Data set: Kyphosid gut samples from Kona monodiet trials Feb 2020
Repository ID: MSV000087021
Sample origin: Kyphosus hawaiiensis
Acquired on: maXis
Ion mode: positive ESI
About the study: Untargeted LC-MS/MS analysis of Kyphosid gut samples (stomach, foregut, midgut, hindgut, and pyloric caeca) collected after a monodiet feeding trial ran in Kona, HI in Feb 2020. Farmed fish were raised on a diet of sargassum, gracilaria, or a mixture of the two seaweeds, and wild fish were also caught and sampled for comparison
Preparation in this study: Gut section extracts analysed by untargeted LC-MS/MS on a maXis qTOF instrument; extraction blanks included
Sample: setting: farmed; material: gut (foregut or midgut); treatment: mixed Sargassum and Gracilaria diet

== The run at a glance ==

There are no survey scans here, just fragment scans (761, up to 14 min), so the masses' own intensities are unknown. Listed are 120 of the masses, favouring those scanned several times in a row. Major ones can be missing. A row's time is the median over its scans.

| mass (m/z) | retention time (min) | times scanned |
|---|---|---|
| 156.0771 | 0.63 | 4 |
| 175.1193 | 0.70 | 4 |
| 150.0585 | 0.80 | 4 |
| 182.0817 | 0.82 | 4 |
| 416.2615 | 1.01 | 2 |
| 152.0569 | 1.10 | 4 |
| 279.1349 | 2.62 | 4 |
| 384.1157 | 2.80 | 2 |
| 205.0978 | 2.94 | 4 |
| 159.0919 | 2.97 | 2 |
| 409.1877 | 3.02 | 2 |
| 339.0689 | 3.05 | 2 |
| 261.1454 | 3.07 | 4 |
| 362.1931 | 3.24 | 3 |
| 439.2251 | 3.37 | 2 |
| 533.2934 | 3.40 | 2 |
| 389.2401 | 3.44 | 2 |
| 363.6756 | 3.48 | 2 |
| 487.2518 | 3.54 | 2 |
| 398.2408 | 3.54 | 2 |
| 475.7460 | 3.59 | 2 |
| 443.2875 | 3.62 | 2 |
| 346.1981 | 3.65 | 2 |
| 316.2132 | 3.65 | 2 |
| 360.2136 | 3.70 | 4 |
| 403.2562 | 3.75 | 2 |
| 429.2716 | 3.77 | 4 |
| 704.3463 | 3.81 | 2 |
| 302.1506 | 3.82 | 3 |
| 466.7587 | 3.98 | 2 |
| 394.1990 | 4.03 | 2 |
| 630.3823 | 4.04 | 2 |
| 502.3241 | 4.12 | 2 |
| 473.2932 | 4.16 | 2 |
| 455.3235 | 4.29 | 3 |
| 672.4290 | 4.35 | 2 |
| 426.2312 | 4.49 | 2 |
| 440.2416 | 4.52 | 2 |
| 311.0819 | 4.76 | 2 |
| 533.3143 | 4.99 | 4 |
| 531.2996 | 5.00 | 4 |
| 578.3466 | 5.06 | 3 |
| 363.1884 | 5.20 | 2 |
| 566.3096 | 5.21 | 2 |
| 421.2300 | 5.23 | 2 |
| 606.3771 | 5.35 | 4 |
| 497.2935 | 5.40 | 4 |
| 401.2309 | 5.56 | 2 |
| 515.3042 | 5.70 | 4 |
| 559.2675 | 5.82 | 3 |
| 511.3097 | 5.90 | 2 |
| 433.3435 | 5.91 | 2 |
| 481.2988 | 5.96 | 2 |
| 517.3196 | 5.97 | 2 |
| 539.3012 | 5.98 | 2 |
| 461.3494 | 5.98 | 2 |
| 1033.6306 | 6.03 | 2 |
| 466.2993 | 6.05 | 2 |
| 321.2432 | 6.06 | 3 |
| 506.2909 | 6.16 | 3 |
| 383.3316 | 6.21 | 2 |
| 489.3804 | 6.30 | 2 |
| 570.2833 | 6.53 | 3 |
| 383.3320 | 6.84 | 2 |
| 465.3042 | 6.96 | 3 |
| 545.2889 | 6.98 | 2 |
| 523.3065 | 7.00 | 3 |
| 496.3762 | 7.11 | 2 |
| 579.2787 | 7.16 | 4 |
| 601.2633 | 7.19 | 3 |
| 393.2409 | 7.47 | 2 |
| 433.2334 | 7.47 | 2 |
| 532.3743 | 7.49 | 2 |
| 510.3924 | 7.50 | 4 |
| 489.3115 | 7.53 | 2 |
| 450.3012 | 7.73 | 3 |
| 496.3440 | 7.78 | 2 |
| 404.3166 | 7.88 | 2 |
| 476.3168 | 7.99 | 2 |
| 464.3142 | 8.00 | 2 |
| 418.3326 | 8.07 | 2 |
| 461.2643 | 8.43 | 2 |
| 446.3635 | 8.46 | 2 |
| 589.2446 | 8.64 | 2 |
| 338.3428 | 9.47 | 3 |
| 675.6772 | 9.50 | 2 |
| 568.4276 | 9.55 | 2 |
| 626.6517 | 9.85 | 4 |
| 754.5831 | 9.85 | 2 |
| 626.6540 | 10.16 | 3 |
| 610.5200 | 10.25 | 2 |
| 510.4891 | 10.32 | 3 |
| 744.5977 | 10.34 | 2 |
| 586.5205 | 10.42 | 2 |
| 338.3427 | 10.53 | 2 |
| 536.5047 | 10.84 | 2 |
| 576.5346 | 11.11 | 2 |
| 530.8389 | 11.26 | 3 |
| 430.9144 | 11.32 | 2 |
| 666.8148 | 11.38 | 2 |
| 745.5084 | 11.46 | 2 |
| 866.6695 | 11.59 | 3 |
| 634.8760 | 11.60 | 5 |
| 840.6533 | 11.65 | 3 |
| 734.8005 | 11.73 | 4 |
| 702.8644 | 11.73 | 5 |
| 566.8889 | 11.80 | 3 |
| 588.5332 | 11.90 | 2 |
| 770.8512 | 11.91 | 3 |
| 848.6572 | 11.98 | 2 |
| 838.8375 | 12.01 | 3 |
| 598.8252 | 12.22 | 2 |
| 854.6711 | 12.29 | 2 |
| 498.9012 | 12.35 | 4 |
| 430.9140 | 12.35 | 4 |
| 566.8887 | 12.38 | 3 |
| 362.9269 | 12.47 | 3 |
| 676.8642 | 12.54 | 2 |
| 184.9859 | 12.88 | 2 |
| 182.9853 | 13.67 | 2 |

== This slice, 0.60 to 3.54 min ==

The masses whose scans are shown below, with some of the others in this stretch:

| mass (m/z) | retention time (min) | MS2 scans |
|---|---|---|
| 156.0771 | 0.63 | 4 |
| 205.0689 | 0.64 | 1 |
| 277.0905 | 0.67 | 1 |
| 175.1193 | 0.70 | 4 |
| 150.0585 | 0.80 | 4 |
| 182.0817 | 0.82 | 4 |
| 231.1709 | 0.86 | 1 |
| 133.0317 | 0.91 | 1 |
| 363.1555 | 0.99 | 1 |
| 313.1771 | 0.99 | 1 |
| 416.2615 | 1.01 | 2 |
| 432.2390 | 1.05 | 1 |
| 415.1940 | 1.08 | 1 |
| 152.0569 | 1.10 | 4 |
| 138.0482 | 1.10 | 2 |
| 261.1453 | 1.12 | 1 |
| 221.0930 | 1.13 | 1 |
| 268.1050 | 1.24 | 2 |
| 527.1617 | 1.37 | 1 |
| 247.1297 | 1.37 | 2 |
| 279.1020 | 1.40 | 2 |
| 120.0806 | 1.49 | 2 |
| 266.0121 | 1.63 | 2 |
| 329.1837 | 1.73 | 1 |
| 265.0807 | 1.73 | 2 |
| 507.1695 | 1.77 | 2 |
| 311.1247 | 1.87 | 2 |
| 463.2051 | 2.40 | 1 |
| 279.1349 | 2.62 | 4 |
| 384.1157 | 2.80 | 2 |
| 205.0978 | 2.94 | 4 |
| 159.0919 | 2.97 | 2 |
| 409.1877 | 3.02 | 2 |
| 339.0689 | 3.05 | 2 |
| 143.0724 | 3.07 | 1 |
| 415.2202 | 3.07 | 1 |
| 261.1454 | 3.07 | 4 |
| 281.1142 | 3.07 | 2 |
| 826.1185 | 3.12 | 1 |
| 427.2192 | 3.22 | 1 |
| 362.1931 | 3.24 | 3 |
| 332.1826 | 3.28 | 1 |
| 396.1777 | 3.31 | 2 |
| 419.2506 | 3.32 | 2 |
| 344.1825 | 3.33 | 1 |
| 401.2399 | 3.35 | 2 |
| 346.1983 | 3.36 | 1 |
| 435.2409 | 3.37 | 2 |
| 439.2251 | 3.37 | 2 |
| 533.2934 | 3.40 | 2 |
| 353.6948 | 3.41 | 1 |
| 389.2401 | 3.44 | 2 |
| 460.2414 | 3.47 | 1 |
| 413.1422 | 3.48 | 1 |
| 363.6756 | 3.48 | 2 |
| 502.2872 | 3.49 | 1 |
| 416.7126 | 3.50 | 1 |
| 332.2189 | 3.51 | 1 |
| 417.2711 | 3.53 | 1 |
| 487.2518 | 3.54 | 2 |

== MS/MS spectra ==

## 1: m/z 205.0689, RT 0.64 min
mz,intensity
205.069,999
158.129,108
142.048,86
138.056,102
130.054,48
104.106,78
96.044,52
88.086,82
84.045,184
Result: Ion formula probably C6H14NaO6+. This scan alone may not settle the call.

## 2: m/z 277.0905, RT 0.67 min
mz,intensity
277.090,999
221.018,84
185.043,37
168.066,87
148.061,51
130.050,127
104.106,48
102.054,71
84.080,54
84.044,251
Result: By mass alone: 168.066 C8H10NO3+, 130.050 C5H8NO3+, 84.080 C5H10N+, 84.044 C4H6NO+. Possible markers: 84.080 (lysine or pipecolate immonium), 84.044 (glutamate or glutamine fragment). Formula: undetermined. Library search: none.

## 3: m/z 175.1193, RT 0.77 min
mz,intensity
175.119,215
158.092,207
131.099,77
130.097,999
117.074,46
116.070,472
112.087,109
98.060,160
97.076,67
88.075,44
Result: Likely Arginine, NC(N)=NCCCC(N)C(=O)O (C6H14N4O2, [M+H]+). Confidence 0.90. Class: Carboxylic acids and derivatives.
Fragment ions:
- 88.075: C4H10NO+ loss of C2H5N3O
- 97.076: C5H9N2+ loss of CH6N2O2
- 98.060: C5H8NO+ loss of CH7N3O
- 112.087: C5H10N3+ loss of CH5NO2
- 116.070: C5H10NO2+ loss of CH5N3
- 130.097: C5H12N3O+ loss of CH3NO
- 158.092: C6H12N3O2+ loss of NH3
- 175.119: C6H15N4O2+ (precursor)
Candidates for C6H14N4O2 [M+H]+, with the chance of each:
- 0.90 Arginine, NC(N)=NCCCC(N)C(=O)O
- 0.10 none of these

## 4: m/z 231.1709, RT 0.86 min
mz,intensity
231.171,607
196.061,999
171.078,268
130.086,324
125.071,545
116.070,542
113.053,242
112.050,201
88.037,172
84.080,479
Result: Ion formula probably C11H23N2O3+. This scan alone may not settle the call.

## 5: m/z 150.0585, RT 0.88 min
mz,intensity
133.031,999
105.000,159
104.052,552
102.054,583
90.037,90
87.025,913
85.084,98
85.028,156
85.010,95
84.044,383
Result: Tentatively Methionine, CSCCC(N)C(=O)O (C5H11NO2S, [M+H]+). Confidence 0.62. Class: Carboxylic acids and derivatives.
Fragment ions:
- 84.044: C4H6NO+
- 85.010: C4H5S+
- 85.028: C4H5O2+
- 90.037: C3H8NS+ loss of C2H4O2
- 102.054: C4H8NO2+ loss of CH4S
- 104.052: C4H10NS+ loss of CH2O2
- 105.000: C3H5O2S+ loss of C2H7N
- 133.031: C5H9O2S+ loss of NH3
Candidates for C5H11NO2S [M+H]+, with the chance of each:
- 0.62 Methionine, CSCCC(N)C(=O)O
- 0.38 none of these

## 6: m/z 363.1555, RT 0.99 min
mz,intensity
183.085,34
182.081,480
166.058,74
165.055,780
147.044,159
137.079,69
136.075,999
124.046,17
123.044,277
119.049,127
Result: Ion formula C18H23N2O6+; adduct and structure open. Confidence 1.00.
Fragment ions:
- 119.049: C8H7O+
- 123.044: C7H7O2+
- 136.075: C8H10NO+
- 147.044: C9H7O2+
- 165.055: C9H9O3+
- 182.081: C9H12NO3+

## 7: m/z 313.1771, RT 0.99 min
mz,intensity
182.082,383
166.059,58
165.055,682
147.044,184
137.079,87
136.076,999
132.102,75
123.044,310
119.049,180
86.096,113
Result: By mass alone: 136.076 C8H10NO+, 132.102 C6H14NO2+, 86.096 C5H12N+. Possible markers: 136.076 (tyrosine immonium). Tentative formulas, best first: C15H25N2O5+ 0.47. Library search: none.

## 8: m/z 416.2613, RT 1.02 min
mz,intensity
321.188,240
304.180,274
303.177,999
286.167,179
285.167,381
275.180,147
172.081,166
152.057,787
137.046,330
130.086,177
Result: By mass alone: 130.086 C6H12NO2+. Formula: undetermined. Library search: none.

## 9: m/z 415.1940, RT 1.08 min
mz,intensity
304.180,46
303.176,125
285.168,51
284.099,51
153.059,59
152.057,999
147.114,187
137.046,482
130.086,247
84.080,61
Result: By mass alone: 130.086 C6H12NO2+, 84.080 C5H10N+. Formula: undetermined. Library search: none.

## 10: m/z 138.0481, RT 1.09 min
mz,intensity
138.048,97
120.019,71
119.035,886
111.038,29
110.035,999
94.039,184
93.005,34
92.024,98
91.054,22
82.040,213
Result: Formula: undetermined. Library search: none.

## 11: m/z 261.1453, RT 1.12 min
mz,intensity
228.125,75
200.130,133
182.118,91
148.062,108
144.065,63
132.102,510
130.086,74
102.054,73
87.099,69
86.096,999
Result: Ion C11H21N2O5+, likely [M+H]+ of C11H20N2O5; structure open. Confidence 0.97. Class: Carboxylic acids and derivatives.
Fragment ions:
- 86.096: C5H12N+
- 130.086: C6H12NO2+
- 132.102: C6H14NO2+
- 144.065: C6H10NO3+
- 182.118: C10H16NO2+ loss of CH5NO3
Candidates for C11H20N2O5 [M+H]+, with the chance of each:
- 0.22 gamma-Glutamylleucine, CC(C)CC(NC(=O)CCC(N)C(=O)O)C(=O)O
- 0.09 gamma-Glu-Ile, CCC(C)C(NC(=O)CCC(N)C(=O)O)C(=O)O
- 0.05 2-[[(4S)-4-amino-4-carboxybutanoyl]amino]hexanoic acid, CCCCC(NC(=O)CCC(N)C(=O)O)C(=O)O
- 0.04 Glu-Leu, CC(C)CC(NC(=O)C(N)CCC(=O)O)C(=O)O
- 0.60 none of these

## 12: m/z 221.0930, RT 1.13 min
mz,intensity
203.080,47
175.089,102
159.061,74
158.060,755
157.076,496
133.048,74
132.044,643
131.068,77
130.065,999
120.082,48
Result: Ion C11H13N2O3+, likely [M+H]+ of C11H12N2O3; structure open. Confidence 0.99. Class: Indoles and derivatives.
Fragment ions:
- 130.065: C9H8N+ loss of C2H5NO3
- 132.044: C8H6NO+ loss of C3H7NO2
- 157.076: C10H9N2+ loss of CH2O2 + H2O
- 158.060: C10H8NO+ loss of CH5NO2
Candidates for C11H12N2O3 [M+H]+, with the chance of each:
- 0.32 Oxindolylalanine, NC(CC1C(=O)Nc2ccccc21)C(=O)O
- 0.05 2-amino-3-(3-hydroxyindol-3-yl)propanoic acid, NC(CC1(O)C=Nc2ccccc21)C(=O)O
- 0.04 2-(3-amino-2-oxo-3,4-dihydro-1H-quinolin-4-yl)acetic acid, NC1C(=O)Nc2ccccc2C1CC(=O)O
- 0.03 NC1CC2(O)C(O)c3ccccc3N2C1=O (in silico)
- 0.56 none of these

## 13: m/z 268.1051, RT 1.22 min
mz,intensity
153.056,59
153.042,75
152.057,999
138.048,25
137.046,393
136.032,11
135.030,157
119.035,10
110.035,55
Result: C10H13N5O4, [M+H]+: 2'-Deoxyguanosine or an isomer (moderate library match). Nc1nc(=O)c2ncn(C3CC(O)C(CO)O3)c2[nH]1.
Fragment ions:
- 110.035: C4H4N3O+
- 135.030: C5H3N4O+
- 152.057: C5H6N5O+

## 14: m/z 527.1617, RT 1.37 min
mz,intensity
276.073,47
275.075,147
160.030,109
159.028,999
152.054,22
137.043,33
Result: Ion formula C20H24N8NaO8+; adduct and structure open. Confidence 0.94.

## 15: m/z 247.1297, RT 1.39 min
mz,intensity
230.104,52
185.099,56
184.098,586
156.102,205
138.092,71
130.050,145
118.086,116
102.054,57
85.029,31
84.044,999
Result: Tentatively gamma-glutamylvaline, CC(C)C(NC(=O)CCC(N)C(=O)O)C(=O)O (C10H18N2O5, [M+H]+). Confidence 0.55. Class: Carboxylic acids and derivatives.
Fragment ions:
- 84.044: C4H6NO+
- 102.054: C4H8NO2+
- 118.086: C5H12NO2+
- 130.050: C5H8NO3+
- 138.092: C8H12NO+
- 156.102: C8H14NO2+ loss of C2H5NO3
- 184.098: C9H14NO3+ loss of CH5NO2
Candidates for C10H18N2O5 [M+H]+, with the chance of each:
- 0.55 gamma-glutamylvaline, CC(C)C(NC(=O)CCC(N)C(=O)O)C(=O)O
- 0.04 2-amino-5-[[(1S)-1-carboxybutyl]amino]-5-oxopentanoic acid, CCCC(NC(=O)CCC(N)C(=O)O)C(=O)O
- 0.03 H-glu-val-oh, CC(C)C(NC(=O)C(N)CCC(=O)O)C(=O)O
- 0.38 none of these

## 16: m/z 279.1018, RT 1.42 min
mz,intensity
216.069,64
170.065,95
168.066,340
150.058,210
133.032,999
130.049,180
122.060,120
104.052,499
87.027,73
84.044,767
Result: Tentative: gamma-Glutamylmethionine (C10H18N2O5S, [M+H]+), CSCCC(N=C(O)CCC(N)C(=O)O)C(=O)O, or a close isomer. Compound class: Carboxylic acids and derivatives.
Fragment ions:
- 84.044: C4H6NO+
- 87.027: C4H7S+
- 104.052: C4H10NS+
- 122.060: C7H8NO+
- 133.032: C5H9O2S+
- 150.058: C5H12NO2S+
- 168.066: C8H10NO3+
- 216.069: C9H14NO3S+ loss of CH5NO2

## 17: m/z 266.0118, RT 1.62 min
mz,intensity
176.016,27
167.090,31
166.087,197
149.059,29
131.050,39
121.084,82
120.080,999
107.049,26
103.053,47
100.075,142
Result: Formula: undetermined. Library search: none.

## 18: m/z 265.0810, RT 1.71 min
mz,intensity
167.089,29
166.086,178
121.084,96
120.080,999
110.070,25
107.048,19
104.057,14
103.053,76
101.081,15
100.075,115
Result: By mass alone: 120.080 C8H10N+, 103.053 C8H7+. Possible markers: 120.080 (phenylalanine immonium). Tentative formulas, best first: C12H13N2O5+ 0.23. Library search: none.

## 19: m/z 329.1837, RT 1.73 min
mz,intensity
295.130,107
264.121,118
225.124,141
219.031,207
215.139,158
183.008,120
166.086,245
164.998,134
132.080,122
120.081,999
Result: By mass alone: 132.080 C9H10N+, 120.081 C8H10N+. Possible markers: 120.081 (phenylalanine immonium). Formula: undetermined. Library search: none.

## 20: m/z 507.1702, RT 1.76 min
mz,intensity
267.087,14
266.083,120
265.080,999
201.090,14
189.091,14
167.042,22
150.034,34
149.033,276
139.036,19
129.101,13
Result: Ion formula C20H28N4NaO10+; adduct and structure open. Confidence 0.98. Class: Pyrimidine nucleosides.
Fragment ions:
- 265.080: C10H14N2NaO5+

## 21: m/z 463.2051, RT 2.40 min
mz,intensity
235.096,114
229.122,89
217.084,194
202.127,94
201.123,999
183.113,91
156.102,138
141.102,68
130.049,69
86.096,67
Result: Ion formula C18H31N4O10+; adduct and structure open. Confidence 1.00. Class: Polypeptides.
Fragment ions:
- 86.096: C5H12N+
- 141.102: C7H13N2O+
- 156.102: C8H14NO2+
- 183.113: C9H15N2O2+
- 201.123: C9H17N2O3+
- 217.084: C11H11N3O2+•
- 229.122: C15H17O2+
- 235.096: C13H15O4+

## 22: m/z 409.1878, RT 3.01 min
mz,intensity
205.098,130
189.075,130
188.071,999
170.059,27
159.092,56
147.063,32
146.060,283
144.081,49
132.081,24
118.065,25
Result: Ion formula C22H25N4O4+; adduct and structure open. Confidence 0.99.
Fragment ions:
- 144.081: C10H10N+
- 146.060: C9H8NO+
- 159.092: C10H11N2+
- 188.071: C11H10NO2+
- 205.098: C11H13N2O2+

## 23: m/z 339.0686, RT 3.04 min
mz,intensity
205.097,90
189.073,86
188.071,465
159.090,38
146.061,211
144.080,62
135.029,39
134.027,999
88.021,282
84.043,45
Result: Tentative formulas, best first: C14H16ClN4O2S+ 0.48. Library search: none.

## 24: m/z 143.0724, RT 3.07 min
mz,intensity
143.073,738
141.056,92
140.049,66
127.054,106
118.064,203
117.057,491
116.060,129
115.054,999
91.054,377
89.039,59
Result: By mass alone: 127.054 C10H7+, 115.054 C9H7+, 89.039 C7H5+. Formula: undetermined. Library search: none.

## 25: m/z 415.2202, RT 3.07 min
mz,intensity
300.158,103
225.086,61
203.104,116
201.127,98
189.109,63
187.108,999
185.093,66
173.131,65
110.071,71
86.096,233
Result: Ion C18H31N4O7+, likely [M+H]+ of C18H30N4O7; structure open. Confidence 0.95.
Fragment ions:
- 86.096: C5H12N+
- 110.071: C5H8N3+
- 185.093: C8H13N2O3+
- 187.108: C8H15N2O3+
- 201.127: C14H17O+
- 203.104: C11H13N3O+•

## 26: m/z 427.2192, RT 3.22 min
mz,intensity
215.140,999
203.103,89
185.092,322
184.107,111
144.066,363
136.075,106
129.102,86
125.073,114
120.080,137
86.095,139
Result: Ion formula probably C19H31N4O7+. This scan alone may not settle the call. Confidence 0.70.
Fragment ions:
- 120.080: C8H10N+
- 129.102: C6H13N2O+
- 136.075: C8H10NO+
- 144.066: C6H10NO3+
- 185.092: C8H13N2O3+
- 203.103: C8H15N2O4+
- 215.140: C10H19N2O3+

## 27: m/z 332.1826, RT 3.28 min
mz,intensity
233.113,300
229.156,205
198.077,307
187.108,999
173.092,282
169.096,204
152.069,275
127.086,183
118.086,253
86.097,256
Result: Ion C14H26N3O6+, likely [M+H]+ of C14H25N3O6; structure open. Confidence 0.99.
Fragment ions:
- 86.097: C5H12N+
- 118.086: C5H12NO2+
- 127.086: C6H11N2O+
- 169.096: C8H13N2O2+
- 173.092: C7H13N2O3+
- 187.108: C8H15N2O3+
- 233.113: C9H17N2O5+ loss of C5H9NO
Candidates for C14H25N3O6 [M+H]+, with the chance of each:
- 0.11 Asp-Val-Val, CC(C)C(NC(=O)C(NC(=O)C(N)CC(=O)O)C(C)C)C(=O)O
- 0.89 none of these

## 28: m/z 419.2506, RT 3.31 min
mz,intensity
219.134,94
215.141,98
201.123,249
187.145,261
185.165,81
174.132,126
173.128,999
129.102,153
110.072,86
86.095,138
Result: Ion C18H35N4O7+, likely [M+H]+ of C18H34N4O7; structure open. Confidence 0.88.
Fragment ions:
- 110.072: C5H8N3+
- 129.102: C6H13N2O+
- 173.128: C8H17N2O2+
- 185.165: C10H21N2O+
- 187.145: C9H19N2O2+
- 201.123: C9H17N2O3+
- 219.134: C9H19N2O4+

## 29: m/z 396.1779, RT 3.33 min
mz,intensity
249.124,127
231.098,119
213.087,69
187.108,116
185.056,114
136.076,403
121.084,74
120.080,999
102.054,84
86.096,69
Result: Ion C18H26N3O7+, likely [M+H]+ of C18H25N3O7; structure open. Confidence 0.98.
Fragment ions:
- 86.096: C5H12N+
- 120.080: C8H10N+
- 136.076: C8H10NO+
- 185.056: C7H9N2O4+
- 187.108: C8H15N2O3+
- 213.087: C9H13N2O4+
- 231.098: C9H15N2O5+
- 249.124: C13H17N2O3+
Candidates for C18H25N3O7 [M+H]+, with the chance of each:
- 0.06 Phe-Glu-Thr, CC(O)C(NC(=O)C(CCC(=O)O)NC(=O)C(N)Cc1ccccc1)C(=O)O
- 0.05 Glu-Phe-Thr, CC(O)C(NC(=O)C(Cc1ccccc1)NC(=O)C(N)CCC(=O)O)C(=O)O
- 0.89 none of these

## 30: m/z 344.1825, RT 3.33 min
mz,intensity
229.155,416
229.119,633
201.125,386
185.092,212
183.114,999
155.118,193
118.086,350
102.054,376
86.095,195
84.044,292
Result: Ion C15H26N3O6+, likely [M+H]+ of C15H25N3O6; structure open. Confidence 0.90.
Fragment ions:
- 84.044: C4H6NO+
- 102.054: C4H8NO2+
- 118.086: C5H12NO2+
- 155.118: C8H15N2O+
- 183.114: C9H15N2O2+
- 185.092: C8H13N2O3+
- 229.119: C10H17N2O4+
- 229.155: C11H21N2O3+

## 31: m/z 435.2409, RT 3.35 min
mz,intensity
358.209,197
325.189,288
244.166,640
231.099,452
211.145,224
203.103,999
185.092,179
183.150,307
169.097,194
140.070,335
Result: Probably not a sample metabolite as such: magnesium adduct ion, MgC15H38N3O8Na+. Confidence 0.59.

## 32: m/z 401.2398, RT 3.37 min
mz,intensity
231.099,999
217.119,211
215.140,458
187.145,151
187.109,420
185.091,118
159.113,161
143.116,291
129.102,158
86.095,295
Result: Ion formula probably C18H33N4O6+. This scan alone may not settle the call.

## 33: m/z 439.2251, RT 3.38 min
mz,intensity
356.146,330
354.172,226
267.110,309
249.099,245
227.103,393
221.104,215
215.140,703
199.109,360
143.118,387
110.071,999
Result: By mass alone: 110.071 C5H8N3+. Possible markers: 110.071 (histidine immonium). Formula: undetermined. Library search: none.

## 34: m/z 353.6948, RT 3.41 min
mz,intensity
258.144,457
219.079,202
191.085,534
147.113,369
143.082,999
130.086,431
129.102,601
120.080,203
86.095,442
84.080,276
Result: By mass alone: 147.113 C6H15N2O2+, 143.082 C6H11N2O2+, 130.086 C6H12NO2+, 84.080 C5H10N+. Possible markers: 84.080 (lysine or pipecolate immonium). Formula: undetermined. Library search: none.

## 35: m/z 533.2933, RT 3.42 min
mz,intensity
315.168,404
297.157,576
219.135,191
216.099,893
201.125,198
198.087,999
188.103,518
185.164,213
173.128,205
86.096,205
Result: Ion C22H41N6O9+, likely [M+H]+ of C22H40N6O9; structure open. Confidence 0.94.
Fragment ions:
- 86.096: C5H12N+
- 173.128: C8H17N2O2+
- 185.164: C10H21N2O+
- 188.103: C7H14N3O3+
- 198.087: C8H12N3O3+
- 216.099: C8H14N3O4+
- 315.168: C15H25NO6+•

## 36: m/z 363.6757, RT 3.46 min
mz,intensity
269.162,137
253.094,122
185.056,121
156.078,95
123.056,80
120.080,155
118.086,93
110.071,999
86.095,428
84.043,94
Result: By mass alone: 120.080 C8H10N+, 118.086 C5H12NO2+, 110.071 C5H8N3+. Possible markers: 120.080 (phenylalanine immonium), 110.071 (histidine immonium). Formula: undetermined. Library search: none.

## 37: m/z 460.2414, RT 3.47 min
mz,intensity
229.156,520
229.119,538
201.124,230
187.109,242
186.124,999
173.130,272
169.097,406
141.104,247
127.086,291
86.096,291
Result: Ion formula probably C19H34N5O8+. The call may need more than this one scan. Confidence 0.70.
Fragment ions:
- 86.096: C5H12N+
- 127.086: C6H11N2O+
- 169.097: C8H13N2O2+
- 186.124: C8H16N3O2+
- 187.109: C11H13N3+•
- 201.124: C9H17N2O3+
- 229.119: C10H17N2O4+

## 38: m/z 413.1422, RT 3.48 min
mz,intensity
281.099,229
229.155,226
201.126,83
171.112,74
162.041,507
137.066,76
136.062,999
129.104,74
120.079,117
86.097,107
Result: Likely N6-Threonylcarbamoyladenosine, CC(O)C(NC(=O)Nc1ncnc2c1ncn2C1OC(CO)C(O)C1O)C(=O)O (C15H20N6O8, [M+H]+). Confidence 0.78. Class: Purine nucleosides.
Fragment ions:
- 86.097: C5H12N+
- 136.062: C5H6N5+ protonated adenine
- 162.041: C6H4N5O+
- 171.112: C8H15N2O2+
- 281.099: C10H13N6O4+
Candidates for C15H20N6O8 [M+H]+, with the chance of each:
- 0.78 N6-Threonylcarbamoyladenosine, CC(O)C(NC(=O)Nc1ncnc2c1ncn2C1OC(CO)C(O)C1O)C(=O)O
- 0.03 CC(O)C(N)C(=O)OC(=O)Nc1ncnc2c1ncn2C1OC(CO)C(O)C1O
- 0.19 none of these

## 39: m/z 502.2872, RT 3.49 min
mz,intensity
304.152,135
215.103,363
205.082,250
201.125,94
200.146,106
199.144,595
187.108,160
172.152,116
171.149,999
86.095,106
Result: Ion formula probably C22H40N5O8+. This ion alone may not settle the call. Confidence 0.71.
Fragment ions:
- 171.149: C9H19N2O+
- 187.108: C8H15N2O3+
- 199.144: C10H19N2O2+
- 205.082: C7H13N2O5+
- 215.103: C9H15N2O4+

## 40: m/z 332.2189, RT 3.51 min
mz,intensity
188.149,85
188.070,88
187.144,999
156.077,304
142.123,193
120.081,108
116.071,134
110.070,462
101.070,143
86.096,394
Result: Ion C15H30N3O5+, likely [M+H]+ of C15H29N3O5; structure open. Confidence 0.94.
Fragment ions:
- 86.096: C5H12N+
- 101.070: C4H9N2O+
- 110.070: C5H8N3+
- 116.071: C5H10NO2+
- 120.081: C8H10N+
- 142.123: C8H16NO+
- 156.077: C6H10N3O2+
- 187.144: C9H19N2O2+
Candidates for C15H29N3O5 [M+H]+, with the chance of each:
- 0.07 Thr-Leu-Val, CC(C)CC(NC(=O)C(N)C(C)O)C(=O)NC(C(=O)O)C(C)C
- 0.07 Thr-Ile-Val, CCC(C)C(NC(=O)C(N)C(C)O)C(=O)NC(C(=O)O)C(C)C
- 0.86 none of these

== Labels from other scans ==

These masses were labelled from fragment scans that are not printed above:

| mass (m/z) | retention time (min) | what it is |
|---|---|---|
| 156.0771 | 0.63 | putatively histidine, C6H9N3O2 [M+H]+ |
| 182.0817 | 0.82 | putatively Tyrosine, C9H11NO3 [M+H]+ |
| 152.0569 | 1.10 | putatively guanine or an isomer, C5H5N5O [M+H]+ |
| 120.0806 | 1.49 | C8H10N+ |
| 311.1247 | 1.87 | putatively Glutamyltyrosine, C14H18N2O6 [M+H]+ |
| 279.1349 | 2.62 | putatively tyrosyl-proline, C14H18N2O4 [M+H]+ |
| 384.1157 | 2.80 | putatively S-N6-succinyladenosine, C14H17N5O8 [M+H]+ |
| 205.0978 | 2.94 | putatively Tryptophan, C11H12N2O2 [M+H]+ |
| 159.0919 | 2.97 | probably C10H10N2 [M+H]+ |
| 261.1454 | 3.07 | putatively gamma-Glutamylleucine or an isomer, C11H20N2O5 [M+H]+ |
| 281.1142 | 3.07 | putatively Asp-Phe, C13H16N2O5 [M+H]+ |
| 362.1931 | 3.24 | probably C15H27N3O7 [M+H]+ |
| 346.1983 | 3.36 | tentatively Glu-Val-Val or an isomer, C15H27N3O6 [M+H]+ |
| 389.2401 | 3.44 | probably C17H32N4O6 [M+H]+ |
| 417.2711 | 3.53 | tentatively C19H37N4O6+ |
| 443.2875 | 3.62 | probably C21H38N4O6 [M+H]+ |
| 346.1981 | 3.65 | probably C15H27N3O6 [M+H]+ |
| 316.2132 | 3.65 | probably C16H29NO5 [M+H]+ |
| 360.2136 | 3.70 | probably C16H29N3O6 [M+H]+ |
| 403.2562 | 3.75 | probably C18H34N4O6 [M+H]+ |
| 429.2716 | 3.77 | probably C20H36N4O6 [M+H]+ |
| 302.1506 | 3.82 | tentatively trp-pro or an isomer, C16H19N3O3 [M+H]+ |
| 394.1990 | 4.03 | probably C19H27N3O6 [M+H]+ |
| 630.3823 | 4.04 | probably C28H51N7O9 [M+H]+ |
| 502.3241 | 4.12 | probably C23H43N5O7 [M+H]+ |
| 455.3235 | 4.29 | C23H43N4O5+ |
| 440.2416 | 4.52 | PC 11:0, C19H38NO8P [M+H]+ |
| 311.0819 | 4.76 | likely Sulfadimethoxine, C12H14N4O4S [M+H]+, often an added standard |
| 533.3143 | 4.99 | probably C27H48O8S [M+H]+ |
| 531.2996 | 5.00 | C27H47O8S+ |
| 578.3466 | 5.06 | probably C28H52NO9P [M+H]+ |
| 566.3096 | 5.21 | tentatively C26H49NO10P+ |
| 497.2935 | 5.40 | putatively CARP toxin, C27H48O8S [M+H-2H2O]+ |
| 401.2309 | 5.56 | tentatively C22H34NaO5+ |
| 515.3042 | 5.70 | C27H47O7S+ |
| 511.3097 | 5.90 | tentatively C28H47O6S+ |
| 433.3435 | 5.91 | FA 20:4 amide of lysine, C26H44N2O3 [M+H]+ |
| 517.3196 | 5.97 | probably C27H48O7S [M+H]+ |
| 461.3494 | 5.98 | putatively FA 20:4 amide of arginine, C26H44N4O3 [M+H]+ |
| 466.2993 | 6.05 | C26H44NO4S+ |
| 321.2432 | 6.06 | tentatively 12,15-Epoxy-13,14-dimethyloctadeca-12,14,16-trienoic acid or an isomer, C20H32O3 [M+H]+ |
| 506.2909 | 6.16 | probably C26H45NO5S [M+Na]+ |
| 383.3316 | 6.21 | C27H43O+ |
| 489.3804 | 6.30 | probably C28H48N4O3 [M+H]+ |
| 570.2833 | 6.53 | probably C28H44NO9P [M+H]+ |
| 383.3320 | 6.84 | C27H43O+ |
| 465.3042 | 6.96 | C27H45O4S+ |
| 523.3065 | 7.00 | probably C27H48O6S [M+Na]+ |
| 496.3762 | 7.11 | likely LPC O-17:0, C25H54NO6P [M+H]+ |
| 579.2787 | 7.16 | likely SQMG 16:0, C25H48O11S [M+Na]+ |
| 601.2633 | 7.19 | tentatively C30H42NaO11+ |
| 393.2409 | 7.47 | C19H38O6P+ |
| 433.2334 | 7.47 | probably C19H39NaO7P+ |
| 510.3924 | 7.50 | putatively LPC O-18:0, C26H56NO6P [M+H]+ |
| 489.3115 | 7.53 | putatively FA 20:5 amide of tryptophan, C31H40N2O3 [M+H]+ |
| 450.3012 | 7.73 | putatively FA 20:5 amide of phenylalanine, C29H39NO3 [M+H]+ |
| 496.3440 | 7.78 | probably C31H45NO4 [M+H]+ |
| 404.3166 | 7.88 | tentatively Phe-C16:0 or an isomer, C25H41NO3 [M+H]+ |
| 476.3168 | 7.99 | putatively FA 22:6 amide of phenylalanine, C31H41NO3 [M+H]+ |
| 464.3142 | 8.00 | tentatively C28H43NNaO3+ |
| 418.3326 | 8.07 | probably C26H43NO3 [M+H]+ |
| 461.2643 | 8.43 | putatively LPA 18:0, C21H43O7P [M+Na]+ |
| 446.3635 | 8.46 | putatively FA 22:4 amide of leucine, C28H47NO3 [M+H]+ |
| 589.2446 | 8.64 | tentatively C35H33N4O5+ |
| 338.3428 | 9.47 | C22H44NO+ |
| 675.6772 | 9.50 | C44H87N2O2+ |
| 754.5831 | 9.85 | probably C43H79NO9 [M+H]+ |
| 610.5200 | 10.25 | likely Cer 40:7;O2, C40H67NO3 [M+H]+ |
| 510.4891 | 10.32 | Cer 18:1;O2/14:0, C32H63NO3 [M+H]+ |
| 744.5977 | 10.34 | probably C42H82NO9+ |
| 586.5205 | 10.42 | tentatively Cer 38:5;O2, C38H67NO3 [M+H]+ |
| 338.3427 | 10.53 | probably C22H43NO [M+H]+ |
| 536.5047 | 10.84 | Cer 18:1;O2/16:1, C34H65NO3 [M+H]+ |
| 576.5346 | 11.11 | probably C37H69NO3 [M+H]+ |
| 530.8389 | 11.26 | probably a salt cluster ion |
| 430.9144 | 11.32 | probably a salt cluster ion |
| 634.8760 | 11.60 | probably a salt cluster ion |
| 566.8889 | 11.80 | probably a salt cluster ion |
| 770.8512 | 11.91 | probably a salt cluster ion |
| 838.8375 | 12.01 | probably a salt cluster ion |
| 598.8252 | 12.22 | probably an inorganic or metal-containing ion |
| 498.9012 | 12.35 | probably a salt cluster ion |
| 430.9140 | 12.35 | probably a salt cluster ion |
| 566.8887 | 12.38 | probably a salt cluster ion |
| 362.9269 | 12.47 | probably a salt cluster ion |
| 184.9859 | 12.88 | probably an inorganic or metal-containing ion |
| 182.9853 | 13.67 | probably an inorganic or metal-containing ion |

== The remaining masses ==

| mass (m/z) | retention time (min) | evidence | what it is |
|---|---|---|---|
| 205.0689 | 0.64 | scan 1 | tentatively C6H14NaO6+ |
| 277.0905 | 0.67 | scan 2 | unknown |
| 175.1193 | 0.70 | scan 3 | likely Arginine, C6H14N4O2 [M+H]+ |
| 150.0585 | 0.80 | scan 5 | tentatively Methionine, C5H11NO2S [M+H]+ |
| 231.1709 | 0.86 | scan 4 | tentatively C11H23N2O3+ |
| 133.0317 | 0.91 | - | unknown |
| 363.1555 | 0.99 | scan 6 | C18H23N2O6+ |
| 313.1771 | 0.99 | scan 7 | unknown |
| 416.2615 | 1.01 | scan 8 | unknown |
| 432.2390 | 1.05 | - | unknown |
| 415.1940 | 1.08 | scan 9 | unknown |
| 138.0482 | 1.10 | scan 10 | unknown |
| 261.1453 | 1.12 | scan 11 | probably C11H20N2O5 [M+H]+ |
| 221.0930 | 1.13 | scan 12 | probably C11H12N2O3 [M+H]+ |
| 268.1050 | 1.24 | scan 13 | tentatively 2'-Deoxyguanosine or an isomer, C10H13N5O4 [M+H]+ |
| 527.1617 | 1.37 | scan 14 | C20H24N8NaO8+ |
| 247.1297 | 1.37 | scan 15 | tentatively gamma-glutamylvaline, C10H18N2O5 [M+H]+ |
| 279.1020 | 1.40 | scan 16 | tentatively gamma-Glutamylmethionine or an isomer, C10H18N2O5S [M+H]+ |
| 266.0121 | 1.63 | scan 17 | unknown |
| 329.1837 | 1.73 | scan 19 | unknown |
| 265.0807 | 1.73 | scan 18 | unknown |
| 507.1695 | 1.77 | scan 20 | C20H28N4NaO10+ |
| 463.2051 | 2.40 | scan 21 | C18H31N4O10+ |
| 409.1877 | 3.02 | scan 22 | C22H25N4O4+ |
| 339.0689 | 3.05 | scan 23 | unknown |
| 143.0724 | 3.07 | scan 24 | unknown |
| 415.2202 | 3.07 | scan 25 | probably C18H30N4O7 [M+H]+ |
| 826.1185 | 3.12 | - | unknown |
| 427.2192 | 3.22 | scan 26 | tentatively C19H31N4O7+ |
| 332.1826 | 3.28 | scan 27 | probably C14H25N3O6 [M+H]+ |
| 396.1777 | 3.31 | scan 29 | probably C18H25N3O7 [M+H]+ |
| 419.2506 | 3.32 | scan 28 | probably C18H34N4O7 [M+H]+ |
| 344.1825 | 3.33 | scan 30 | probably C15H25N3O6 [M+H]+ |
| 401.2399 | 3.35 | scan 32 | tentatively C18H33N4O6+ |
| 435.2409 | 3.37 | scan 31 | probably a magnesium adduct ion |
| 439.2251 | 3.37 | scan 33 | unknown |
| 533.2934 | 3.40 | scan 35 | probably C22H40N6O9 [M+H]+ |
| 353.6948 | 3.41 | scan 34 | unknown |
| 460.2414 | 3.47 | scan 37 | tentatively C19H34N5O8+ |
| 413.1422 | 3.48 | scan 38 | likely N6-Threonylcarbamoyladenosine, C15H20N6O8 [M+H]+ |
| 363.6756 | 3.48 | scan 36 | unknown |
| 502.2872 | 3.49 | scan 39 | tentatively C22H40N5O8+ |
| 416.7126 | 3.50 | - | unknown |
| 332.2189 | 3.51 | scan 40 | probably C15H29N3O5 [M+H]+ |
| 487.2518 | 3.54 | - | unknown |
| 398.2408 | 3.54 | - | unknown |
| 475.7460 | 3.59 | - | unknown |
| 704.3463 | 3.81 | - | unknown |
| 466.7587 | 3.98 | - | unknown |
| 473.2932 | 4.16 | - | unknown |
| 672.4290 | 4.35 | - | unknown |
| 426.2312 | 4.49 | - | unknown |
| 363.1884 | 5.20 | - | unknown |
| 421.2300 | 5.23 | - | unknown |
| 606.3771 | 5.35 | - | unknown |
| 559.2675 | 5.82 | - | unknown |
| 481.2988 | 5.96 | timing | probably [M+H-2H2O]+ of the molecule that gives 517.3196 (C27H48O7S) |
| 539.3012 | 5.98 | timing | probably [M+Na]+ of the molecule that gives 517.3196 (C27H48O7S) |
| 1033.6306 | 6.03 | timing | probably [2M+H]+ of the molecule that gives 517.3196 (C27H48O7S) |
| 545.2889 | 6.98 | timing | probably [M+2Na-H]+ of the molecule that gives 523.3065 (C27H48O6S) |
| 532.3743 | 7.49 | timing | probably [M+Na]+ of the molecule that gives 510.3924 (putatively LPC O-18:0) |
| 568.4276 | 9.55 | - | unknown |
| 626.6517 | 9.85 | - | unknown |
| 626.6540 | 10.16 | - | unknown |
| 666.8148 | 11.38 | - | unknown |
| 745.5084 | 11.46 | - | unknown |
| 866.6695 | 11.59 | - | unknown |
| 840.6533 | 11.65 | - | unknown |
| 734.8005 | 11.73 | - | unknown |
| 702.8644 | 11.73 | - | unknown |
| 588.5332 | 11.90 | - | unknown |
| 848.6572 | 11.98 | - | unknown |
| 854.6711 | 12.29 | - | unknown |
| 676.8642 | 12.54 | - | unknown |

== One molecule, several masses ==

- At 5.97 min, 4 masses probably come from one molecule, C27H48O7S: 517.3196 [M+H]+, 539.3012 [M+Na]+, 481.2988 [M+H-2H2O]+ and 1033.6306 [2M+H]+.
- At 7.00 min, 2 masses probably come from one molecule, C27H48O6S: 523.3065 [M+Na]+ and 545.2889 [M+2Na-H]+.
- At 7.50 min, 2 masses probably come from one molecule, putatively LPC O-18:0 (C26H56NO6P): 510.3924 [M+H]+ and 532.3743 [M+Na]+.